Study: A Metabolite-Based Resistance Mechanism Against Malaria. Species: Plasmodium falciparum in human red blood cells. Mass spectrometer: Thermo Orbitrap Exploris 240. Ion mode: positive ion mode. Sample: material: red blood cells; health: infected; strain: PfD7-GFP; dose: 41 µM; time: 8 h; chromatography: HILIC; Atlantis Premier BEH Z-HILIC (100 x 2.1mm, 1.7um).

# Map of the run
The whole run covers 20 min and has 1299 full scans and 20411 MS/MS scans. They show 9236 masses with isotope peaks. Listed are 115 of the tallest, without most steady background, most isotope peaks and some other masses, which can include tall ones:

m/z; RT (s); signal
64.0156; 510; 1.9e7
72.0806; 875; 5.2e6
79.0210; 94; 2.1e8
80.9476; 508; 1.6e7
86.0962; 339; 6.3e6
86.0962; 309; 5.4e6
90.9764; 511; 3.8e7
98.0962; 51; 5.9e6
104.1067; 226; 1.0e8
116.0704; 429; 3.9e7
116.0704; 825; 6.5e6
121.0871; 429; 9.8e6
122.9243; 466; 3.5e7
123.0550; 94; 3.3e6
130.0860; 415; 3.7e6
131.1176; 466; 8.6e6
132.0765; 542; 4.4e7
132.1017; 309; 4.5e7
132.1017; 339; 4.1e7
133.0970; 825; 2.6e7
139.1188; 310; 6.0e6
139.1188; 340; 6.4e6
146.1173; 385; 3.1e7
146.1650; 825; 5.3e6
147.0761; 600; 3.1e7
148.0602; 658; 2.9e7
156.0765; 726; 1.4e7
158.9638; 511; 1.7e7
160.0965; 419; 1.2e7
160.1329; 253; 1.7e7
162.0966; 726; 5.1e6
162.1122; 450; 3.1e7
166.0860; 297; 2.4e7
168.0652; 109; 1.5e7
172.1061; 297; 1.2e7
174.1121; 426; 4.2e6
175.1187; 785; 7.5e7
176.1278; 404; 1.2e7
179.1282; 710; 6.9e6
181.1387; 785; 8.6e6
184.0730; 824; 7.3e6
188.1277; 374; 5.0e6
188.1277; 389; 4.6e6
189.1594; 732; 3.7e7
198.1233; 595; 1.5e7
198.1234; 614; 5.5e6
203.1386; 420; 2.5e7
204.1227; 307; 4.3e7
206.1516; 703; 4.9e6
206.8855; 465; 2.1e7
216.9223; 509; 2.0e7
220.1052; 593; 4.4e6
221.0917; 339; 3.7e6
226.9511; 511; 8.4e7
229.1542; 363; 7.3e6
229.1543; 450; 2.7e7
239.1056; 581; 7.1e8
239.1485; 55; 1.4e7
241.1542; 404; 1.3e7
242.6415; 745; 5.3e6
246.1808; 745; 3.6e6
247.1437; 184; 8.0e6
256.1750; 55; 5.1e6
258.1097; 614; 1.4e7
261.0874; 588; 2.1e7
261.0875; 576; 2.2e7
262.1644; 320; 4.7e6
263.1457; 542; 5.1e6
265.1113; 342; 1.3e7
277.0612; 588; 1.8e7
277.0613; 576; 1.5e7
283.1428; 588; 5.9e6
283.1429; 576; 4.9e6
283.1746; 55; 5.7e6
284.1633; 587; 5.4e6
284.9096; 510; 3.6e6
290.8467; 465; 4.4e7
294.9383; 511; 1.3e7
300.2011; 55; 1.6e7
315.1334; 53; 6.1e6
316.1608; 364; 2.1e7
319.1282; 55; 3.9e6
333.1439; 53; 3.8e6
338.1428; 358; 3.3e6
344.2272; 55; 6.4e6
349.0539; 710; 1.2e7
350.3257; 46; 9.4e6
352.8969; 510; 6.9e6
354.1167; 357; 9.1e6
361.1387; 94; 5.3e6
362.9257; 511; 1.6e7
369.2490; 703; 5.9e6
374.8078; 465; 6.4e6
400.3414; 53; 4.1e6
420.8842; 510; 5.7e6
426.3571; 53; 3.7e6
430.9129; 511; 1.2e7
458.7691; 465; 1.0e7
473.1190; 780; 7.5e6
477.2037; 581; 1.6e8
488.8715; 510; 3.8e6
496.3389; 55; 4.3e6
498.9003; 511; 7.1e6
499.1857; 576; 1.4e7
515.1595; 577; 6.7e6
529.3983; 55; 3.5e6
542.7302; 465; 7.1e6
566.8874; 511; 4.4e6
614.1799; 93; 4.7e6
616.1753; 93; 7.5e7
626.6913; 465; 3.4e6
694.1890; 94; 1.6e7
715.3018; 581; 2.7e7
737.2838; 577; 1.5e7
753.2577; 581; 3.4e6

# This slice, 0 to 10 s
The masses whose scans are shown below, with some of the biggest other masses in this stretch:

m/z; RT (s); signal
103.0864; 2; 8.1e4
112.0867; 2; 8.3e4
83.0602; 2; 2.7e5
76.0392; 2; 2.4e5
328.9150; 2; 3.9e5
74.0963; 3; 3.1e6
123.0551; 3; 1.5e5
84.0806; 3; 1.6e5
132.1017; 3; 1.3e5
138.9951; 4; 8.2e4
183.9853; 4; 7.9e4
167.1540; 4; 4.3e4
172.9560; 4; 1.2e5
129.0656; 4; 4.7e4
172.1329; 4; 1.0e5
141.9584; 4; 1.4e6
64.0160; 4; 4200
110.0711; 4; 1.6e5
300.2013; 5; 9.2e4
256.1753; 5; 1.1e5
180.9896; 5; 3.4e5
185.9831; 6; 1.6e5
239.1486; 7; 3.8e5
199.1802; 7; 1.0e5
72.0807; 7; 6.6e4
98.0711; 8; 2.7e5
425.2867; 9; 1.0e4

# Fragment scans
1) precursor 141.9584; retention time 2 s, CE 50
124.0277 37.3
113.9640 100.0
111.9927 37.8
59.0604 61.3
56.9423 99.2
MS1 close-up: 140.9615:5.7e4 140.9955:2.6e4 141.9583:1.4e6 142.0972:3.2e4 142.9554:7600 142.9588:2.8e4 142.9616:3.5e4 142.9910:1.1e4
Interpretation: Reads as inorganic or metal-containing ion. A better scan would help confirm this.

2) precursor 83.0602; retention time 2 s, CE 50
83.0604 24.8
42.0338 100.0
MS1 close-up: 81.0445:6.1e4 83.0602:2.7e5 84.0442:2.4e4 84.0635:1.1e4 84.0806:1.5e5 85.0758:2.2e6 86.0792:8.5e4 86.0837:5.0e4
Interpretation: The ion is C4H7N2+. A better scan would help confirm this.
Peaks: m/z 42.0338 C2H4N+ loss of C2H3N; m/z 83.0604 precursor

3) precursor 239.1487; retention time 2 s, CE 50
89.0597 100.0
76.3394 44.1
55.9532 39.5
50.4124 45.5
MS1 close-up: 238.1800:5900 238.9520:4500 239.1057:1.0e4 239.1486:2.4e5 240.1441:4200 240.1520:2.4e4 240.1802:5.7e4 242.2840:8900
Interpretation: The ion is C10H23O6+. A better scan would help confirm this. Some main peaks are unassigned, so the spectrum may be mixed.

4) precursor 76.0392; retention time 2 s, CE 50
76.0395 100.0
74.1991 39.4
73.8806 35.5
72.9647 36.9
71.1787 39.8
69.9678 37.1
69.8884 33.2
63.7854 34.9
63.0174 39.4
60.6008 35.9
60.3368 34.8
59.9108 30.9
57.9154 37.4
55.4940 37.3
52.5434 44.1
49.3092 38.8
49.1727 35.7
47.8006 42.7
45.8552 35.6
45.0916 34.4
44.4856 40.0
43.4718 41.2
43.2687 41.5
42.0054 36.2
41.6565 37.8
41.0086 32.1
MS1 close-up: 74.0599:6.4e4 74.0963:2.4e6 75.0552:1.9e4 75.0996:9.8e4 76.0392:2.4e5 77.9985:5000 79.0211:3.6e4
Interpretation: Tentative composition C2H6NO2+. Some main peaks are unassigned, so the spectrum may be mixed.

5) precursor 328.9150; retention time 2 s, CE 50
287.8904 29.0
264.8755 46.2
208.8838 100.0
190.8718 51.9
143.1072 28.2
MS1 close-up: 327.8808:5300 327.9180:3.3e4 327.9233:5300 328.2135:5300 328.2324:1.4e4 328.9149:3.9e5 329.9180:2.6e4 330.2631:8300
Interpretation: Reads as inorganic or metal-containing ion.

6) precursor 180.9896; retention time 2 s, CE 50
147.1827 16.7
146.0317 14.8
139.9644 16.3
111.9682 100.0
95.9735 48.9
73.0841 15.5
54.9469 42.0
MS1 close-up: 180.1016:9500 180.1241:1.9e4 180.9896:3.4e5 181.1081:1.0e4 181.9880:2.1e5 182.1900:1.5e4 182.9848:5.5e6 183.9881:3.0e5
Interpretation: Reads as inorganic or metal-containing ion.

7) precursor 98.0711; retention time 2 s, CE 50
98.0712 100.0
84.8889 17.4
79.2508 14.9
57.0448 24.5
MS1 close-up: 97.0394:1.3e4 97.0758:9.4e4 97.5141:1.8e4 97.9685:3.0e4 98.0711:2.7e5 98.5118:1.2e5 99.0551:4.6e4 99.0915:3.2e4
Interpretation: The ion is C4H8N3+. A better scan would help confirm this.

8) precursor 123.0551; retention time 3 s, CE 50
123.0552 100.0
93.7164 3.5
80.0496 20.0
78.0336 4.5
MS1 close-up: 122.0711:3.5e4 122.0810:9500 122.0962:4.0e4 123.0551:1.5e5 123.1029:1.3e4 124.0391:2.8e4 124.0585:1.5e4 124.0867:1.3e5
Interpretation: [M+H]+ of C6H6N2O; probably Nicotinamide, NC(=O)c1cccnc1 or a near isomer.
Peaks: m/z 78.0336 C5H4N+ loss of CH3NO; m/z 80.0496 C5H6N+ loss of HNCO; m/z 123.0552 precursor
Chance of each structure for C6H6N2O [M+H]+: Nicotinamide, NC(=O)c1cccnc1 44%; Isonicotinamide, NC(=O)c1ccncc1 4%; none of these 52%

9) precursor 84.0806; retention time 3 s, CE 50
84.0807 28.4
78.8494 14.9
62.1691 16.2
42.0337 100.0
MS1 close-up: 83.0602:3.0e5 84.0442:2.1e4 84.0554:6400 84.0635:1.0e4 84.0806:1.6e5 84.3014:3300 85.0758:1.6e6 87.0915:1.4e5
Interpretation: C5H10N+; most likely C5H9N as [M+H]+. No structure assigned. A better scan would help confirm this.
Peaks: m/z 42.0337 C2H4N+ loss of C3H6; m/z 84.0807 precursor
Chance of each structure for C5H9N [M+H]+: Isovaleronitrile, CC(C)CC#N 29%; none of these 71%

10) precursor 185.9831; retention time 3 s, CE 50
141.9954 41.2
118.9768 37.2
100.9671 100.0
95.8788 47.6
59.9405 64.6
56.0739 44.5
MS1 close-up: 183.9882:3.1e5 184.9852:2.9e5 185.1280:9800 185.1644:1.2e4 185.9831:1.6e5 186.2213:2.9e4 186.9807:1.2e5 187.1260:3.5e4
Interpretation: Reads as inorganic or metal-containing ion. A better scan would help confirm this.

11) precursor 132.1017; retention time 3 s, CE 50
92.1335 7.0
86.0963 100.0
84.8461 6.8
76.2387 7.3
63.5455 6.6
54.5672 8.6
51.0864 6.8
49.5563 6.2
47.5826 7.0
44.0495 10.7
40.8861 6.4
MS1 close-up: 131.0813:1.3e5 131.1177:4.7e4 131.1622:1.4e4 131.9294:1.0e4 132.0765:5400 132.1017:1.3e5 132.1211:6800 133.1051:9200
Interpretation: C6H14NO2+; most likely C6H13NO2 as [M+H]+. No structure assigned.
Peaks: m/z 44.0495 C2H6N+ loss of C4H8O2; m/z 86.0963 C5H12N+ loss of CH2O2
Chance of each structure for C6H13NO2 [M+H]+: Leucine, CC(C)CC(N)C(=O)O 38%; none of these 62%

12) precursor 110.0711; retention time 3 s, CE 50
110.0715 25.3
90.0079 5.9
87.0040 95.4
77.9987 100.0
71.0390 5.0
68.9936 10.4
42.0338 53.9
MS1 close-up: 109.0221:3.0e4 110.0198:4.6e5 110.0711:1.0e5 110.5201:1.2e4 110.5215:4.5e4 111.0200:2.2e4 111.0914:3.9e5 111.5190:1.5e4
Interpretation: The ion is C5H8N3+. A better scan would help confirm this. Some main peaks are unassigned, so the spectrum may be mixed. The spectrum may be mixed.

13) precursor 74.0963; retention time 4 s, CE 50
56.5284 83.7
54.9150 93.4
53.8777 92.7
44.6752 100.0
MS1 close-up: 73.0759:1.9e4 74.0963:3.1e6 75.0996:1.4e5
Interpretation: The ion is C4H12N+. A better scan would help confirm this. Some main peaks are unassigned, so the spectrum may be mixed.

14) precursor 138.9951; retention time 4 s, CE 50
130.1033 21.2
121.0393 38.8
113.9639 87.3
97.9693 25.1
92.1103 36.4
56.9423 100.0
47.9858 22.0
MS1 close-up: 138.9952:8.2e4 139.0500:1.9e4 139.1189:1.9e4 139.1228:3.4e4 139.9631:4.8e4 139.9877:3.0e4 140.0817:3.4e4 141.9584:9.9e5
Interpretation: Reads as inorganic or metal-containing ion.

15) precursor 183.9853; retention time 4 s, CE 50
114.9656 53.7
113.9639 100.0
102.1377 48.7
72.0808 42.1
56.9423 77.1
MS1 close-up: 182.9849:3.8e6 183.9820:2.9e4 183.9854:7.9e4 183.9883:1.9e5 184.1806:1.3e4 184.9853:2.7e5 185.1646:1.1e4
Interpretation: Reads as inorganic or metal-containing ion.

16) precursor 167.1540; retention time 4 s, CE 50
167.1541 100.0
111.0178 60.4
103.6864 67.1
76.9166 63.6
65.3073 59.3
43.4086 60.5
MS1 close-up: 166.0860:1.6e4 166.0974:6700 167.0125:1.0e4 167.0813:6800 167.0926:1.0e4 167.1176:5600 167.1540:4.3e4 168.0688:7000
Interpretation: The ion is C10H19N2+. A better scan would help confirm this. Some main peaks are unassigned, so the spectrum may be mixed.

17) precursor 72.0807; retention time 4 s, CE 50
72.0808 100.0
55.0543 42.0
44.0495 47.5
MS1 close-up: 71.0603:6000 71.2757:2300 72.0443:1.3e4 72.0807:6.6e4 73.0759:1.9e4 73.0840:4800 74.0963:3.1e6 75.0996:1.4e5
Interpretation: C4H10N+; most likely C4H9N as [M+H]+. No structure assigned.
Peaks: m/z 44.0495 C2H6N+ loss of C2H4; m/z 55.0543 C4H7+ loss of NH3; m/z 72.0808 precursor
Chance of each structure for C4H9N [M+H]+: Pyrrolidine, C1CCNC1 18%; butan-1-imine, CCCC=N 3%; none of these 79%

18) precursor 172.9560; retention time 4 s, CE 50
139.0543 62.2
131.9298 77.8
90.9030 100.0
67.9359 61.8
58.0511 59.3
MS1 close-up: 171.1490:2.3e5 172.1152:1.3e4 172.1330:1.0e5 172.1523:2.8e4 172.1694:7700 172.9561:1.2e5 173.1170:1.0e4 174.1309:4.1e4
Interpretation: Reads as inorganic or metal-containing ion.

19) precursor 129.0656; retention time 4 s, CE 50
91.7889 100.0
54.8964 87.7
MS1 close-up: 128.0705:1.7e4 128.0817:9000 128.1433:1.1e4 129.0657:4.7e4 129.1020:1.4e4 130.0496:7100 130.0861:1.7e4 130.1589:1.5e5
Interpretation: The ion is C5H9N2O2+. A better scan would help confirm this. Some main peaks are unassigned, so the spectrum may be mixed.

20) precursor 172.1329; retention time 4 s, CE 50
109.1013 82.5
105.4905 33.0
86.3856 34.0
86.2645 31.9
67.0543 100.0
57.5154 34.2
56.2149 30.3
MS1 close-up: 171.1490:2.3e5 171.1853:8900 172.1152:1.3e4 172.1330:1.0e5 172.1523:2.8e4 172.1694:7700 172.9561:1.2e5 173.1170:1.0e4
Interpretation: The ion is C9H18NO2+.
Peaks: m/z 67.0543 C5H7+ loss of C4H11NO2; m/z 109.1013 C8H13+ loss of CH5NO2

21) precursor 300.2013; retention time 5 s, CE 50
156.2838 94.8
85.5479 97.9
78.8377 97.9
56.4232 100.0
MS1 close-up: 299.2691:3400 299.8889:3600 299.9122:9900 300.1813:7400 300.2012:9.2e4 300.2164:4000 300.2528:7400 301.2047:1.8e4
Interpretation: The ion is C12H30NO7+. A better scan would help confirm this. Some main peaks are unassigned, so the spectrum may be mixed.

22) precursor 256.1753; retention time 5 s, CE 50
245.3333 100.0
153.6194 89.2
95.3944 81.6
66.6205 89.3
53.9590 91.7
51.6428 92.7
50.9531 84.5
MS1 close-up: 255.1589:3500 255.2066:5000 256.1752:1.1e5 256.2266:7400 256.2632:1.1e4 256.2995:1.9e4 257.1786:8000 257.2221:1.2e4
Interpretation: The ion is C10H26NO6+. Another ion of the same compound would help confirm this. Some main peaks are unassigned, so the spectrum may be mixed.

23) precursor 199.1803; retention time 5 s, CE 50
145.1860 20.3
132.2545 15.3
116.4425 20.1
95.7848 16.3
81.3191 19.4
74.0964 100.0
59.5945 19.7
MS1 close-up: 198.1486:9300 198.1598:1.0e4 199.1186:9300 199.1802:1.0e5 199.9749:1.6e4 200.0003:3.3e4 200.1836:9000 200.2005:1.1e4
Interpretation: The ion is C11H23N2O+. A better scan would help confirm this. Some main peaks are unassigned, so the spectrum may be mixed.

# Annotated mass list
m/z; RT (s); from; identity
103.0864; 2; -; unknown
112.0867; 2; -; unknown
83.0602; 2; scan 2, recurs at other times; probably C4H7N2+ (perhaps background, or a peak's tail)
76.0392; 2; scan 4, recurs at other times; tentatively C2H6NO2+ (the spectrum may be mixed) (perhaps background, or a peak's tail)
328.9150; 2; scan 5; probably an inorganic or metal-containing ion
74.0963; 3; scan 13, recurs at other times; probably C4H12N+ (the spectrum may be mixed) (perhaps background, or a peak's tail)
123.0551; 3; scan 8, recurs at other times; likely Nicotinamide or an isomer, C6H6N2O [M+H]+ (perhaps background, or a peak's tail)
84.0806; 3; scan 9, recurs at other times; probably C5H9N [M+H]+ (perhaps background, or a peak's tail)
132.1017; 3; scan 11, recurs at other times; probably C6H13NO2 [M+H]+ (perhaps background, or a peak's tail)
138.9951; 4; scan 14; probably an inorganic or metal-containing ion
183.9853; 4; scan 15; probably an inorganic or metal-containing ion
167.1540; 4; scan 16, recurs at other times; probably C10H19N2+ (the spectrum may be mixed) (perhaps background, or a peak's tail)
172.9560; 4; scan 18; probably an inorganic or metal-containing ion
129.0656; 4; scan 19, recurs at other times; probably C5H9N2O2+ (the spectrum may be mixed) (perhaps background, or a peak's tail)
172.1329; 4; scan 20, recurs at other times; C9H18NO2+ (perhaps background, or a peak's tail)
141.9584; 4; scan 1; probably an inorganic or metal-containing ion
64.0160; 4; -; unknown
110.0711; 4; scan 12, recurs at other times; probably C5H8N3+ (the spectrum may be mixed) (perhaps background, or a peak's tail)
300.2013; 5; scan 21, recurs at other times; probably C12H30NO7+ (the spectrum may be mixed) (perhaps background, or a peak's tail)
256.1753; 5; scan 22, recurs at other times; probably C10H26NO6+ (the spectrum may be mixed) (perhaps background, or a peak's tail)
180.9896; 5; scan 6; probably an inorganic or metal-containing ion
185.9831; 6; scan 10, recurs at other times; probably an inorganic or metal-containing ion (perhaps background, or a peak's tail)
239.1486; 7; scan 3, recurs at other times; probably C10H23O6+ (the spectrum may be mixed) (perhaps background, or a peak's tail)
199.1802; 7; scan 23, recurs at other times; probably C11H23N2O+ (the spectrum may be mixed) (perhaps background, or a peak's tail)
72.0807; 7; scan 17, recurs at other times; probably C4H9N [M+H]+ (perhaps background, or a peak's tail)
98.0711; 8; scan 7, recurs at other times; probably C4H8N3+ (perhaps background, or a peak's tail)
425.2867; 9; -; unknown